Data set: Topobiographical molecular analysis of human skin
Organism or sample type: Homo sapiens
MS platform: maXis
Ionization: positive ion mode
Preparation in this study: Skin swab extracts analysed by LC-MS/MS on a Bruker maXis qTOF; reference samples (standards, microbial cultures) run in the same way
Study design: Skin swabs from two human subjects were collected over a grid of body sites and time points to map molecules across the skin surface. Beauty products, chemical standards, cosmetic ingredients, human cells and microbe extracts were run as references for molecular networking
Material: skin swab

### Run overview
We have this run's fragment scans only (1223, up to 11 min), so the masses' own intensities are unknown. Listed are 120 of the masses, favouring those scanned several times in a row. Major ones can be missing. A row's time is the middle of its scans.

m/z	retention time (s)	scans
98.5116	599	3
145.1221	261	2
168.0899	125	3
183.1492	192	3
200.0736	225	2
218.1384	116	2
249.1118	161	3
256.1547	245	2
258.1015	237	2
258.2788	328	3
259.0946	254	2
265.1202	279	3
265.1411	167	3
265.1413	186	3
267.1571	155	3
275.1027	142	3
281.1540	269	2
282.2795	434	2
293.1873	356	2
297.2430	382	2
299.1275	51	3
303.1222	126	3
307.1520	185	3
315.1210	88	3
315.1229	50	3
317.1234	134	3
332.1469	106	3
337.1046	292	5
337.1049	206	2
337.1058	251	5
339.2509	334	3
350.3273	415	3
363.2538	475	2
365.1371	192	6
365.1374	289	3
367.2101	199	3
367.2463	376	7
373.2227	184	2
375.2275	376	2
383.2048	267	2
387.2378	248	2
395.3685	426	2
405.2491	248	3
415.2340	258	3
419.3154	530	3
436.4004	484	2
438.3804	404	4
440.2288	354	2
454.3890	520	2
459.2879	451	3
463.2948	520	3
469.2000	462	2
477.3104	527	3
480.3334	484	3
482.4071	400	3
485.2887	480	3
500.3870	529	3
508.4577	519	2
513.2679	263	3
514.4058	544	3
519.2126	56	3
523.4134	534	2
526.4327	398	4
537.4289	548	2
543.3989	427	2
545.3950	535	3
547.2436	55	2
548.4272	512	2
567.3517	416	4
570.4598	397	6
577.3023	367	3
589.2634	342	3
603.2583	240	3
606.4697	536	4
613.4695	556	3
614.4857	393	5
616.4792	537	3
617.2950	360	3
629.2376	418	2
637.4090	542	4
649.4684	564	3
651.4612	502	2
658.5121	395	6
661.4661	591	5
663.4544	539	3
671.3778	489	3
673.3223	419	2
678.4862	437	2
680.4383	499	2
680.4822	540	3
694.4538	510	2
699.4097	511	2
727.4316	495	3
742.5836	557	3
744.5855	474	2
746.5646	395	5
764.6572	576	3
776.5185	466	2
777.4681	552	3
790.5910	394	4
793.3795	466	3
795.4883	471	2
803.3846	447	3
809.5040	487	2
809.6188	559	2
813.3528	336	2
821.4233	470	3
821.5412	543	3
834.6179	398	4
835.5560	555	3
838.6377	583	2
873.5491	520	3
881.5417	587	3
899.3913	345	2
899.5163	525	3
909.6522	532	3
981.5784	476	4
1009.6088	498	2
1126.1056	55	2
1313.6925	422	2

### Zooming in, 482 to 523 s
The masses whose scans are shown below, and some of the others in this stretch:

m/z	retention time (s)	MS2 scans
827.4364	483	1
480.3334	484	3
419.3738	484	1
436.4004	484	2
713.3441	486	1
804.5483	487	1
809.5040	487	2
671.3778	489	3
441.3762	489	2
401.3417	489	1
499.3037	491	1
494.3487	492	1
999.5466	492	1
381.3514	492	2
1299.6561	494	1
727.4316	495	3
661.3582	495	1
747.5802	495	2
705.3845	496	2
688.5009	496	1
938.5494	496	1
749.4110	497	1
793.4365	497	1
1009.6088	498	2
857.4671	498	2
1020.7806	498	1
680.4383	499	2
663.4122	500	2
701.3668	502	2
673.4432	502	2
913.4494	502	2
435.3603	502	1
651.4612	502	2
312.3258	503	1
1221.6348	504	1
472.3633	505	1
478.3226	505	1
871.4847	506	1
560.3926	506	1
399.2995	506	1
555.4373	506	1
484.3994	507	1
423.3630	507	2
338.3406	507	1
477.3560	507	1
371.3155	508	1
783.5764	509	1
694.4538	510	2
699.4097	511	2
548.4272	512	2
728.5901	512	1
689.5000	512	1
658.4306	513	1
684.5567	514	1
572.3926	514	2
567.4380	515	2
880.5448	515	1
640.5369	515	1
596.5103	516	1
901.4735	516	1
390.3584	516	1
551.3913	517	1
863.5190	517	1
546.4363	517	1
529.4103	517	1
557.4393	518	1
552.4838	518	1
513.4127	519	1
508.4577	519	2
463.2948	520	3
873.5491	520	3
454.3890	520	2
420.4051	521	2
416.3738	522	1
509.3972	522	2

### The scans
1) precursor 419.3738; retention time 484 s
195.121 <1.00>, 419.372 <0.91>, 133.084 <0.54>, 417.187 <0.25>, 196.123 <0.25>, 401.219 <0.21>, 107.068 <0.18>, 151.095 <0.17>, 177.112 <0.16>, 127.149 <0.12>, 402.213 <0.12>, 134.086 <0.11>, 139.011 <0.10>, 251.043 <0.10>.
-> Ion C24H51O5+, likely [M+H]+ of C24H50O5; structure open. A better scan would help confirm this.
Structure candidates for C24H50O5 [M+H]+, most likely first: 28% 2-[2-[2-(2-hexadecoxyethoxy)ethoxy]ethoxy]ethanol, CCCCCCCCCCCCCCCCOCCOCCOCCOCCO | 4% 2-[2-[2-(2-hexadecan-6-yloxyethoxy)ethoxy]ethoxy]ethanol, CCCCCCCCCCC(CCCCC)OCCOCCOCCOCCO | 4% CCCCCCC(CCC(CC)CCCC)OCCOCCOCCOCCO | 3% 2-[2-[2-(2-hexadecan-5-yloxyethoxy)ethoxy]ethoxy]ethanol, CCCCCCCCCCCC(CCCC)OCCOCCOCCOCCO | 61% something else
Assigned peaks: 107.068 C4H11O3+ | 127.149 C9H19+ | 151.095 C6H15O4+ | 195.121 C8H19O5+ | 419.372 C24H51O5+ precursor

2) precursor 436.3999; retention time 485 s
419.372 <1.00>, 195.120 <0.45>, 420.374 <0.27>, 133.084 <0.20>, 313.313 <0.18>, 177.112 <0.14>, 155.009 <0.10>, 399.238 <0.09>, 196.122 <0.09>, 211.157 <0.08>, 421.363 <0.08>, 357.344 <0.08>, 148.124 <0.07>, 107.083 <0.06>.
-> Appears at about the same time as scan 1, and together they fit one molecule, C24H50O5, as [M+H]+ there and [M+NH4]+ here. Likely 2-[2-[2-(2-hexadecoxyethoxy)ethoxy]ethoxy]ethanol, CCCCCCCCCCCCCCCCOCCOCCOCCOCCO or a close isomer (C24H50O5, [M+NH4]+).
Assigned peaks: 107.083 C8H11+ | 195.120 C8H19O5+ | 419.372 C24H51O5+ (NH3 lost)

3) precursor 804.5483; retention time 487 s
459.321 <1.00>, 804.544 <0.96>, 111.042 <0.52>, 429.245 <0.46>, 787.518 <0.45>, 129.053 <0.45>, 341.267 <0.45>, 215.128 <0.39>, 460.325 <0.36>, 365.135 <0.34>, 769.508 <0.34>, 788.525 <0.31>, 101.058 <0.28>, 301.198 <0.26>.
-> Best ion formula, uncertain: C42H78NO13+.
Assigned peaks: 101.058 C5H9O2+ | 111.042 C6H7O2+ | 129.053 C6H9O3+ | 215.128 C11H19O4+ | 301.198 C16H29O5+ | 341.267 C20H37O4+ | 769.508 C42H73O12+ (H2O + NH3 lost) | 787.518 C42H75O13+ (NH3 lost) | 804.544 C42H78NO13+ precursor

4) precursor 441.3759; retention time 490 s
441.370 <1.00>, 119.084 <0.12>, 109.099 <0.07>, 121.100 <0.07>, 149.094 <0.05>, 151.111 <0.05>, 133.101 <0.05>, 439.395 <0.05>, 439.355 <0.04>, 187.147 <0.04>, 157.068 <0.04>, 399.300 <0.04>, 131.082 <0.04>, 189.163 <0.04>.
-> Best ion formula, uncertain: C30H49O2+. A better scan would help confirm this.
Assigned peaks: 109.099 C8H13+ | 119.084 C9H11+ | 121.100 C9H13+ | 133.101 C10H13+ | 149.094 C10H13O+ | 151.111 C10H15O+ | 187.147 C14H19+ | 189.163 C14H21+ | 441.370 C30H49O2+ precursor

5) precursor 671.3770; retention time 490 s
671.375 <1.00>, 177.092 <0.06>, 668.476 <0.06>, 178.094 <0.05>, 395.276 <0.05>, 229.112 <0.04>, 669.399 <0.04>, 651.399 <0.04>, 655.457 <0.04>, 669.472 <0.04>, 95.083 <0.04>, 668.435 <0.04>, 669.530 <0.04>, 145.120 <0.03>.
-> Ion C36H56NaO10+, likely [M+Na]+ of C36H56O10; structure open. This ion alone may not settle the call.
Assigned peaks: 145.120 C8H17O2+ | 177.092 C11H13O2+ | 671.375 C36H56NaO10+ precursor

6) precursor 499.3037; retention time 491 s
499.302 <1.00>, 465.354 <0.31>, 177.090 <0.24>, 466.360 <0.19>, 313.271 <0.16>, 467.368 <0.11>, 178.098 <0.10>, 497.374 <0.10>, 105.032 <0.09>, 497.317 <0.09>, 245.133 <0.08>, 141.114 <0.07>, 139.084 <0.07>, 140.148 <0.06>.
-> Ion formula C28H44NaO6+; adduct and structure open. This ion alone may not settle the call.

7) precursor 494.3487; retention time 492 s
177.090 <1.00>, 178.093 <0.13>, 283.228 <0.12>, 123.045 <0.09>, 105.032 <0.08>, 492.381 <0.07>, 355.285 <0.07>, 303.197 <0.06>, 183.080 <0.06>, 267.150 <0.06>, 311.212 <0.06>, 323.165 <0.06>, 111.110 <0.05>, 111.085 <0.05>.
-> Ion C28H48NO6+, likely [M+NH4]+ of C28H44O6; structure open. A better scan would help confirm this.
Assigned peaks: 105.032 C7H5O+ | 123.045 C7H7O2+ | 177.090 C11H13O2+ | 183.080 C13H11O+ | 303.197 C19H27O3+

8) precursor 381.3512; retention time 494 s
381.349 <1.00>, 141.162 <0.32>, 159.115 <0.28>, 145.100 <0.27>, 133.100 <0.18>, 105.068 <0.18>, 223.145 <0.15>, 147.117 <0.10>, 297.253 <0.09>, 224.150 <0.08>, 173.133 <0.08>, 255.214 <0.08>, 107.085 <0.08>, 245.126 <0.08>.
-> Best ion formula, uncertain: C28H45+. A better scan would help confirm this.
Assigned peaks: 105.068 C8H9+ | 107.085 C8H11+ | 133.100 C10H13+ | 141.162 C10H21+ | 145.100 C11H13+ | 147.117 C11H15+ | 159.115 C12H15+ | 173.133 C13H17+ | 297.253 C22H33+ (C6H12 lost) | 381.349 C28H45+ precursor

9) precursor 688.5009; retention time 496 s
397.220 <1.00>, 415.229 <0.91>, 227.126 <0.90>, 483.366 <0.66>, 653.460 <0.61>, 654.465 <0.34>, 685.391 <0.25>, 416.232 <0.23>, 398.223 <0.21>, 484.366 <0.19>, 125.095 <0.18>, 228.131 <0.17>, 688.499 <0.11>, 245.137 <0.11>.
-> Ion formula C37H70NO10+; adduct and structure open.
Assigned peaks: 125.095 C8H13O+ | 227.126 C12H19O4+ | 245.137 C12H21O5+ | 415.229 C21H35O8+ | 483.366 C28H51O6+ | 484.366 C27H50NO6+ | 653.460 C37H65O9+ (H2O + NH3 lost) | 688.499 C37H70NO10+ precursor

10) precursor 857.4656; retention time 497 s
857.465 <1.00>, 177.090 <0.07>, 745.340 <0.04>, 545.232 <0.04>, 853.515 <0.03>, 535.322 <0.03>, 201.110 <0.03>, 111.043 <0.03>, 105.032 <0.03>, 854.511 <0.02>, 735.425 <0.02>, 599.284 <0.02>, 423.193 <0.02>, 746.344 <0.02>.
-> Best ion formula, uncertain: C45H70NaO14+. This ion alone may not settle the call.
Assigned peaks: 111.043 C6H7O2+ | 177.090 C11H13O2+ | 745.340 C37H54NaO14+ | 857.465 C45H70NaO14+ precursor

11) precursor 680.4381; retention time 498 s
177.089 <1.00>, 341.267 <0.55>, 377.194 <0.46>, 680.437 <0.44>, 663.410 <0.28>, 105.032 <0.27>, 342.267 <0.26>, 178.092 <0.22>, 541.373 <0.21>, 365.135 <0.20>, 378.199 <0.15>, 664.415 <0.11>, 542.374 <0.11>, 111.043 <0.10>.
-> Ion C37H62NO10+, likely [M+NH4]+ of C37H58O10; structure open.
Assigned peaks: 105.032 C7H5O+ | 111.043 C6H7O2+ | 177.089 C11H13O2+ | 341.267 C20H37O4+ | 365.135 C22H21O5+ | 377.194 C21H29O6+ | 541.373 C30H53O8+ | 663.410 C37H59O10+ (NH3 lost) | 680.437 C37H62NO10+ precursor

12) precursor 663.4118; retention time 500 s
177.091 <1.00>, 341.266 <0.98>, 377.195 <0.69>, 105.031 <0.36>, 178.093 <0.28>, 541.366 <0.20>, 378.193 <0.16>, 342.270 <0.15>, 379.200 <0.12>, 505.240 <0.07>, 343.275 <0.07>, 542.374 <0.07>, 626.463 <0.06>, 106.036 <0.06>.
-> Elutes with scan 11, and the two masses fit one molecule, C37H58O10, as [M+NH4]+ there and [M+H]+ here. So this ion is probably C37H59O10+.
Assigned peaks: 105.031 C7H5O+ | 177.091 C11H13O2+ | 341.266 C20H37O4+ | 377.195 C21H29O6+ | 505.240 C27H37O9+ | 541.366 C30H53O8+

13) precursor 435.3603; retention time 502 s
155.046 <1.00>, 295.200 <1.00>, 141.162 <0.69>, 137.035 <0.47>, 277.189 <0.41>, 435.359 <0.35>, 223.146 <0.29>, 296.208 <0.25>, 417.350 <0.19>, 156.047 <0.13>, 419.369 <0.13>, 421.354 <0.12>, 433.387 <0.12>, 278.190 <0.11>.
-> Ion C24H52O4P+, likely [M+H]+ of C24H51O4P; structure open.
Assigned peaks: 137.035 C4H10O3P+ | 141.162 C10H21+ | 155.046 C4H12O4P+ | 277.189 C14H30O3P+ | 295.200 C14H32O4P+ | 417.350 C24H50O3P+ (H2O lost) | 435.359 C24H52O4P+ precursor

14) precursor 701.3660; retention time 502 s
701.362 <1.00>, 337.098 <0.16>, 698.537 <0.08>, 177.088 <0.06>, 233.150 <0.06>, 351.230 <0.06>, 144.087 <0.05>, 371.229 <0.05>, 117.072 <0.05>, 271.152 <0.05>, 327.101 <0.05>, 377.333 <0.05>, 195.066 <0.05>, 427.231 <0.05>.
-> Appears at about the same time as scan 11, and the two masses fit one molecule, C37H58O10, as [M+NH4]+ there and [M+K]+ here. The ion is then C37H58KO10+.

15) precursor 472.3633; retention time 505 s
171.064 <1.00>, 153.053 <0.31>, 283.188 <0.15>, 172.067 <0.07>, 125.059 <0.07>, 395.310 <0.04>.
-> Ion C26H50NO6+, likely [M+NH4]+ of C26H46O6; structure open. A better scan would help confirm this.
Assigned peaks: 125.059 C7H9O2+ | 153.053 C8H9O3+ | 171.064 C8H11O4+ | 283.188 C16H27O4+ | 395.310 C24H43O4+ (C2H7NO2 lost)

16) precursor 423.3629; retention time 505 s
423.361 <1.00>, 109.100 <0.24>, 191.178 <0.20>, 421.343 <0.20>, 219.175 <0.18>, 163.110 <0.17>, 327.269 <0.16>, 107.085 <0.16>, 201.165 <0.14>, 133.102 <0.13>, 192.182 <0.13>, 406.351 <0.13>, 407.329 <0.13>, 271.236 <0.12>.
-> Ion C30H47O+, likely [M+H]+ of C30H46O; structure open. A better scan would help confirm this.
Assigned peaks: 107.085 C8H11+ | 109.100 C8H13+ | 133.102 C10H13+ | 163.110 C11H15O+ | 191.178 C14H23+ | 201.165 C15H21+ | 219.175 C15H23O+ | 327.269 C23H35O+ (C7H12 lost) | 407.329 C29H43O+ (CH4 lost) | 423.361 C30H47O+ precursor

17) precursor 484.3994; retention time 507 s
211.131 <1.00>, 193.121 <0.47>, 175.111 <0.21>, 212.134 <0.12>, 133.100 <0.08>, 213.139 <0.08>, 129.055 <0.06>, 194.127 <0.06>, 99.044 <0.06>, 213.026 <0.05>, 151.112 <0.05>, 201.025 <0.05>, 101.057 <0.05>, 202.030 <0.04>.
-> Best ion formula, uncertain: C28H54NO5+.
Assigned peaks: 99.044 C5H7O2+ | 129.055 C6H9O3+ | 133.100 C10H13+ | 151.112 C10H15O+ | 175.111 C12H15O+ | 193.121 C12H17O2+ | 211.131 C12H19O3+

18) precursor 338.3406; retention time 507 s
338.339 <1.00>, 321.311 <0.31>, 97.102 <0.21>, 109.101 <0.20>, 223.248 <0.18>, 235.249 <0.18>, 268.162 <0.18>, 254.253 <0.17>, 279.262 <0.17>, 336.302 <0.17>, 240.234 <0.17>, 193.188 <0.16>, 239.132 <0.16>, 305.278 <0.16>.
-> Ion formula C22H44NO+; adduct and structure open. A better scan would help confirm this.

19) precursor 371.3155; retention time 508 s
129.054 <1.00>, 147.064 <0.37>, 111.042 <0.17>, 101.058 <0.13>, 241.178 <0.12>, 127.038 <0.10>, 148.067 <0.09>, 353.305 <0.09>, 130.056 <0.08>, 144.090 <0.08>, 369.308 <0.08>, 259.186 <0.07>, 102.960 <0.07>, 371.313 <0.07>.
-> [M+H]+ of C22H42O4; best candidate, uncertain: Di(2-ethylhexyl) adipate, CCCCC(CC)COC(=O)CCCCC(=O)OCC(CC)CCCC. Likely class: Fatty Acyls.
Structure candidates for C22H42O4 [M+H]+, most likely first: 69% Di(2-ethylhexyl) adipate, CCCCC(CC)COC(=O)CCCCC(=O)OCC(CC)CCCC | 5% bis(2,2,4-trimethylpentyl) hexanedioate, CC(C)CC(C)(C)COC(=O)CCCCC(=O)OCC(C)(C)CC(C)C | 4% Dioctyl adipate, CCCCCCCCOC(=O)CCCCC(=O)OCCCCCCCC | 22% something else
Assigned peaks: 101.058 C5H9O2+ | 111.042 C6H7O2+ | 127.038 C6H7O3+ | 129.054 C6H9O3+ | 147.064 C6H11O4+ | 241.178 C14H25O3+ | 353.305 C22H41O3+ (H2O lost)

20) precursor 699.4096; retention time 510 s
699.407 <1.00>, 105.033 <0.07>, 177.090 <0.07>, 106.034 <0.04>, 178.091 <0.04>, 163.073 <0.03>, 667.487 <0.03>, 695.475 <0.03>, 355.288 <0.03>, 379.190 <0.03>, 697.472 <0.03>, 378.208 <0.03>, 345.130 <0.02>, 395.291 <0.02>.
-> Best ion formula, uncertain: C38H60NaO10+. This ion alone may not settle the call.

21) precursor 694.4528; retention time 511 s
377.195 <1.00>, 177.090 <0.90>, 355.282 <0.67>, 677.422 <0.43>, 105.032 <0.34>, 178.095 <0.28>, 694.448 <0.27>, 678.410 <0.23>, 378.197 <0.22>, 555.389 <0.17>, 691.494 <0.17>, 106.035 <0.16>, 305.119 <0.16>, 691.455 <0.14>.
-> Best ion formula, uncertain: C38H64NO10+.
Assigned peaks: 105.032 C7H5O+ | 177.090 C11H13O2+ | 305.119 C13H21O8+ | 355.282 C21H39O4+ | 377.195 C21H29O6+ | 555.389 C31H55O8+ | 677.422 C38H61O10+ (NH3 lost) | 678.410 C37H60NO10+ (CH4 lost) | 694.448 C38H64NO10+ precursor

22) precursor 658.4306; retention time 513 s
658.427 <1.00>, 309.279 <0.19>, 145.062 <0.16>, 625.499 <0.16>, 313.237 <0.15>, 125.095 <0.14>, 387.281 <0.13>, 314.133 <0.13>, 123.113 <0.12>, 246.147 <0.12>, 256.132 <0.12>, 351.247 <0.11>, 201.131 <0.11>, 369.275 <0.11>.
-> Best ion formula, uncertain: C36H61NNaO8+. This ion alone may not settle the call.
Assigned peaks: 145.062 C8H10NaO+ | 309.279 C20H37O2+ | 313.237 C18H33O4+ | 314.133 C16H21NNaO4+ | 387.281 C23H40NaO3+ | 658.427 C36H61NNaO8+ precursor

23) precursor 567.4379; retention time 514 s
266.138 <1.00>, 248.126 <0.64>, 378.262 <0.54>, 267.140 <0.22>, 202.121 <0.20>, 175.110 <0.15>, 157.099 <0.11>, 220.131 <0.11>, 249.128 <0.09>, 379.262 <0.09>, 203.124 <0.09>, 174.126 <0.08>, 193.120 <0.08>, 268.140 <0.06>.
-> Best ion formula, uncertain: C32H59N2O6+. A better scan would help confirm this.
Assigned peaks: 157.099 C12H13+ | 174.126 C12H16N+ | 175.110 C12H15O+ | 193.120 C12H17O2+ | 202.121 C13H16NO+ | 220.131 C13H18NO2+ | 248.126 C14H18NO3+ | 266.138 C14H20NO4+ | 378.262 C22H36NO4+

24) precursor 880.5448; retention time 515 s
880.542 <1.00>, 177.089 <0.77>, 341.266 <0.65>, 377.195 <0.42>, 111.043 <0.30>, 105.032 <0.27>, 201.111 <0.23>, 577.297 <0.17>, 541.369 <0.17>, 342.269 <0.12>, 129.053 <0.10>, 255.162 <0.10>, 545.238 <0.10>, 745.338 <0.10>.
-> Ion C47H78NO14+, likely [M+NH4]+ of C47H74O14; structure open.
Assigned peaks: 105.032 C7H5O+ | 111.043 C6H7O2+ | 129.053 C6H9O3+ | 177.089 C11H13O2+ | 201.111 C10H17O4+ | 341.266 C20H37O4+ | 377.195 C21H29O6+ | 541.369 C30H53O8+ | 577.297 C31H45O10+ | 880.542 C47H78NO14+ precursor

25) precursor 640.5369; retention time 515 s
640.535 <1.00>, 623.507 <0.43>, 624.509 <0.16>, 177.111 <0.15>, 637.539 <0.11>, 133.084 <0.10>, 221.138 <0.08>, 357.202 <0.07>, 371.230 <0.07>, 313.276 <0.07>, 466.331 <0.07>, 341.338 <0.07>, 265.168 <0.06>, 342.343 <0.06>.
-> Best ion formula, uncertain: C34H74NO9+. A better scan would help confirm this.

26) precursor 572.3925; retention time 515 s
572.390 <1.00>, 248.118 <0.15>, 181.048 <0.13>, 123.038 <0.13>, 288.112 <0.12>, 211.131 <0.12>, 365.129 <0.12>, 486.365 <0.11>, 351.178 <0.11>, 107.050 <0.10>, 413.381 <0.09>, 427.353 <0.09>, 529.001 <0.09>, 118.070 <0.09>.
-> Best ion formula, uncertain: C32H55NNaO6+. This ion alone may not settle the call.
Assigned peaks: 107.050 C7H7O+ | 181.048 C9H9O4+ | 572.390 C32H55NNaO6+ precursor

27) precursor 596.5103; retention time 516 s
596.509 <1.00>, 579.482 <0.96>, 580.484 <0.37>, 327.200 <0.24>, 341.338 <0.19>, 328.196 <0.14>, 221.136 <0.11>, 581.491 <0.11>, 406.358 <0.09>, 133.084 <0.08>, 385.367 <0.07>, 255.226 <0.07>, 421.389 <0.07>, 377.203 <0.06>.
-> Ion C32H70NO8+, likely [M+NH4]+ of C32H66O8; structure open. Likely class: Organooxygen compounds. A better scan would help confirm this.
Structure candidates for C32H66O8 [M+NH4]+, most likely first: 38% CCCCCCCCCCCCCCCCCCOCCOCCOCCOCCOCCOCCOCCO | 62% something else
Assigned peaks: 327.200 C14H31O8+ | 328.196 C13H30NO8+ | 579.482 C32H67O8+ (NH3 lost) | 596.509 C32H70NO8+ precursor

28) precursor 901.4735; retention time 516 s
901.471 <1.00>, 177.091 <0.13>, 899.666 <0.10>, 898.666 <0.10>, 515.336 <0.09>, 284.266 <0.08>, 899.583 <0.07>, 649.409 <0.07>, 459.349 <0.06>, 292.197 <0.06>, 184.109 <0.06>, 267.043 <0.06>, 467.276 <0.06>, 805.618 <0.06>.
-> Appears at about the same time as scan 24, and together they fit one molecule, C47H74O14, as [M+NH4]+ there and [M+K]+ here. So this ion is probably C47H74KO14+.
Assigned peaks: 177.091 C11H13O2+ | 459.349 C29H47O4+ | 901.471 C47H74KO14+ precursor

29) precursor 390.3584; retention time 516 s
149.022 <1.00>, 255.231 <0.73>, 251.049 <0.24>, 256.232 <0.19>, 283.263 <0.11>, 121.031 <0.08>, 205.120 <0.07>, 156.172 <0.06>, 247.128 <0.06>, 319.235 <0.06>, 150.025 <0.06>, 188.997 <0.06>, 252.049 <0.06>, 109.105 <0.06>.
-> Ion formula C22H48NO4+; adduct and structure open. A better scan would help confirm this. Some main peaks are unassigned, so the spectrum may be mixed.

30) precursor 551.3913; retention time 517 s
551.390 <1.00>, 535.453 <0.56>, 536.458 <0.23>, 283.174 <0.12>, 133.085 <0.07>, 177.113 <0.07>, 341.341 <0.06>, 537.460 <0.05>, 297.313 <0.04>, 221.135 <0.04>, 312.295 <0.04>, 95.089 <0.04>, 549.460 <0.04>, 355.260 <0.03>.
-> Ion formula C30H56NaO7+; adduct and structure open. This ion alone may not settle the call.

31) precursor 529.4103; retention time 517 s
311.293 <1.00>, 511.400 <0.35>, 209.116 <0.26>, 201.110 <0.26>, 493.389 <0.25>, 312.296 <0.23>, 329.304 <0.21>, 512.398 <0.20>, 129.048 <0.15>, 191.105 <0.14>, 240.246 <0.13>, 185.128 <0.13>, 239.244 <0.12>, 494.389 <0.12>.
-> Best ion formula, uncertain: C30H57O7+.
Structure candidates for C30H56O7 [M+H]+, most likely first: 38% Cryptocaryol A, CCCCCCCCCCCCCCCC(O)CC(O)CC(O)CC(O)CC(O)CC1CC=CC(=O)O1 | 3% C=C(C)C(=O)OCCOCCOCCOCCOC(=O)CCCCCCCCCCCCCCCCC | 59% something else
Assigned peaks: 191.105 C12H15O2+ | 201.110 C10H17O4+ | 209.116 C12H17O3+ | 311.293 C20H39O2+ | 329.304 C20H41O3+ | 493.389 C30H53O5+ (2 H2O lost) | 511.400 C30H55O6+ (H2O lost)

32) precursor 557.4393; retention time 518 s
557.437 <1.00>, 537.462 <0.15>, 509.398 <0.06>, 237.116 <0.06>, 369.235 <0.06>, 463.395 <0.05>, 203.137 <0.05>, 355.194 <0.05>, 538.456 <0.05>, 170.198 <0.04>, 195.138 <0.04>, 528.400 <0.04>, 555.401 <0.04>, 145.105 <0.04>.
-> Ion formula C30H62NaO7+; adduct and structure open. This ion alone may not settle the call.

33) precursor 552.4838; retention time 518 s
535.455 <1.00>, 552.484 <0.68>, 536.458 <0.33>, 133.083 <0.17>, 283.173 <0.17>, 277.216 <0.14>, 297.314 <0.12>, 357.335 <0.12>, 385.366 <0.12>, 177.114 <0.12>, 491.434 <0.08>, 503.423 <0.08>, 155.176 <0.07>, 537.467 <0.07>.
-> Ion C30H66NO7+, likely [M+NH4]+ of C30H62O7; structure open. A better scan would help confirm this.
Structure candidates for C30H62O7 [M+NH4]+, most likely first: 39% CCCCCCCCCCCCCCCCCCOCCOCCOCCOCCOCCOCCO | 61% something else
Assigned peaks: 277.216 C18H29O2+ | 283.173 C12H27O7+ | 297.314 C20H41O+ | 503.423 C29H59O6+ | 535.455 C30H63O7+ (NH3 lost) | 552.484 C30H66NO7+ precursor

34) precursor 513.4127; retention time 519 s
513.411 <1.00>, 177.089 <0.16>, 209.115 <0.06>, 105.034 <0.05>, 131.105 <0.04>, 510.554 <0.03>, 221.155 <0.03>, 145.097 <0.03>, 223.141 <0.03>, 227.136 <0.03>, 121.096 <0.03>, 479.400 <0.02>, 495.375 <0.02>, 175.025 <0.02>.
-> Ion formula C28H58NaO6+; adduct and structure open. This ion alone may not settle the call.

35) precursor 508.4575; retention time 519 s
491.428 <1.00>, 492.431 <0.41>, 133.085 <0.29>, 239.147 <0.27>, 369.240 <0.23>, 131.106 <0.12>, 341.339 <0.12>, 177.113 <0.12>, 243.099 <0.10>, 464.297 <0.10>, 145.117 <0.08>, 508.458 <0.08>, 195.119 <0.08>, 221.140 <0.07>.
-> Ion C28H62NO6+, likely [M+NH4]+ of C28H58O6; structure open. A better scan would help confirm this.
Structure candidates for C28H58O6 [M+NH4]+, most likely first: 36% 2-[2-[2-[2-(2-octadecoxyethoxy)ethoxy]ethoxy]ethoxy]ethanol, CCCCCCCCCCCCCCCCCCOCCOCCOCCOCCOCCO | 64% something else
Assigned peaks: 131.106 C7H15O2+ | 239.147 C10H23O6+ | 491.428 C28H59O6+ (NH3 lost) | 508.458 C28H62NO6+ precursor

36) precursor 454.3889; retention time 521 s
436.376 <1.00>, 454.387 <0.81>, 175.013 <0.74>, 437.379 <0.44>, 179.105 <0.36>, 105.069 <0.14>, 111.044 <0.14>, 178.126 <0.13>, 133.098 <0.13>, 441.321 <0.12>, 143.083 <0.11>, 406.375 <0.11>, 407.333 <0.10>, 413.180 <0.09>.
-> Best ion formula, uncertain: C27H52NO4+.
Assigned peaks: 105.069 C8H9+ | 111.044 C6H7O2+ | 143.083 C11H11+ | 179.105 C11H15O2+ | 436.376 C27H50NO3+ (H2O lost) | 454.387 C27H52NO4+ precursor

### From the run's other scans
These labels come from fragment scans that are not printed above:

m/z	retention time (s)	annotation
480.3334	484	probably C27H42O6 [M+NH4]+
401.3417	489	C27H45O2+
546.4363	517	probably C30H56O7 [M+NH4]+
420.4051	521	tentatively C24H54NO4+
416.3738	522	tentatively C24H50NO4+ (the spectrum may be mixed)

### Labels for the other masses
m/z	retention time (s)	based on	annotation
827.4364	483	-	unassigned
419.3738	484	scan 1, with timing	probably [M+H]+ of the molecule that gives 436.4004 (C24H50O5), usually a lab contaminant
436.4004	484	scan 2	likely 2-[2-[2-(2-hexadecoxyethoxy)ethoxy]ethoxy]ethanol or an isomer, C24H50O5 [M+NH4]+, usually a lab contaminant
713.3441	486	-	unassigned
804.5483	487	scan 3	tentatively C42H78NO13+
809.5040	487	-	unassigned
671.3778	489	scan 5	probably C36H56O10 [M+Na]+
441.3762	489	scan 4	tentatively C30H49O2+
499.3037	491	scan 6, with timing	probably [M+Na]+ of the molecule that gives 494.3487 (C28H44O6)
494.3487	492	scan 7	probably C28H44O6 [M+NH4]+
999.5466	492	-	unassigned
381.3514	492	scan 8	tentatively C28H45+
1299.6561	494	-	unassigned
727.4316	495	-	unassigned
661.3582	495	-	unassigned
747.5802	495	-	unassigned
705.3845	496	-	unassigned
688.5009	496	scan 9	C37H70NO10+
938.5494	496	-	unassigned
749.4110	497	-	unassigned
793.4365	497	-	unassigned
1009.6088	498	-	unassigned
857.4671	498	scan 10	tentatively C45H70NaO14+
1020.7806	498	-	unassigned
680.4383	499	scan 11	probably C37H58O10 [M+NH4]+
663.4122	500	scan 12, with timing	probably [M+H]+ of the molecule that gives 680.4383 (C37H58O10)
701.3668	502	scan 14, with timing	probably [M+K]+ of the molecule that gives 680.4383 (C37H58O10)
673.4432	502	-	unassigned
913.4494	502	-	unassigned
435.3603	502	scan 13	probably C24H51O4P [M+H]+
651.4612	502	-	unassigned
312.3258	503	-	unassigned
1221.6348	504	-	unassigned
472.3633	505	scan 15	probably C26H46O6 [M+NH4]+
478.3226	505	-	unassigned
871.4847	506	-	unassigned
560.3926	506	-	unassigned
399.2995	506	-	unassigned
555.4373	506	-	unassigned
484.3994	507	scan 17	tentatively C28H54NO5+
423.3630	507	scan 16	probably C30H46O [M+H]+
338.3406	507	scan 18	probably C22H44NO+
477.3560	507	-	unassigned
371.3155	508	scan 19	tentatively Di(2-ethylhexyl) adipate, C22H42O4 [M+H]+, usually a lab contaminant
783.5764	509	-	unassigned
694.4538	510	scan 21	tentatively C38H64NO10+
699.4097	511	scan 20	tentatively C38H60NaO10+
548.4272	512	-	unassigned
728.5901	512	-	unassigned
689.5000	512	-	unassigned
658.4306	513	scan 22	tentatively C36H61NNaO8+
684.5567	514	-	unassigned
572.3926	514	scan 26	tentatively C32H55NNaO6+
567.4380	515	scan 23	tentatively C32H59N2O6+
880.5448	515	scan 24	probably C47H74O14 [M+NH4]+
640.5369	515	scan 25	tentatively C34H74NO9+
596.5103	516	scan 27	probably C32H66O8 [M+NH4]+
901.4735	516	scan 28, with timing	probably [M+K]+ of the molecule that gives 880.5448 (C47H74O14)
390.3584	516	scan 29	probably C22H48NO4+ (the spectrum may be mixed)
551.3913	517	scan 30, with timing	probably [M+Na]+ of the molecule that gives 546.4363 (C30H56O7)
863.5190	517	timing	probably [M+H]+ of the molecule that gives 880.5448 (C47H74O14)
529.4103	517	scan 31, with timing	probably [M+H]+ of the molecule that gives 546.4363 (C30H56O7)
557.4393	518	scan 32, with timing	probably [M+Na]+ of the molecule that gives 552.4838 (C30H62O7)
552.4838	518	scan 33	probably C30H62O7 [M+NH4]+
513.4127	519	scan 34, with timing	probably [M+Na]+ of the molecule that gives 508.4577 (C28H58O6)
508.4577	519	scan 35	probably C28H58O6 [M+NH4]+
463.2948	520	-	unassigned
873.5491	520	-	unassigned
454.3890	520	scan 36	tentatively C27H52NO4+
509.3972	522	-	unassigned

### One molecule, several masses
- At 484 s, 2 masses probably come from one molecule, likely 2-[2-[2-(2-hexadecoxyethoxy)ethoxy]ethoxy]ethanol or an isomer (C24H50O5), usually a lab contaminant: 436.4004 [M+NH4]+ and 419.3738 [M+H]+.
- At 492 s, 2 masses probably come from one molecule, C28H44O6: 494.3487 [M+NH4]+ and 499.3037 [M+Na]+.
- At 499 s, 3 masses probably come from one molecule, C37H58O10: 680.4383 [M+NH4]+, 663.4122 [M+H]+ and 701.3668 [M+K]+.
- At 515 s, 3 masses probably come from one molecule, C47H74O14: 880.5448 [M+NH4]+, 863.5190 [M+H]+ and 901.4735 [M+K]+.
- At 517 s, 3 masses probably come from one molecule, C30H56O7: 546.4363 [M+NH4]+, 529.4103 [M+H]+ and 551.3913 [M+Na]+.
- At 518 s, 2 masses probably come from one molecule, C30H62O7: 552.4838 [M+NH4]+ and 557.4393 [M+Na]+.
- At 519 s, 2 masses probably come from one molecule, C28H58O6: 508.4577 [M+NH4]+ and 513.4127 [M+Na]+.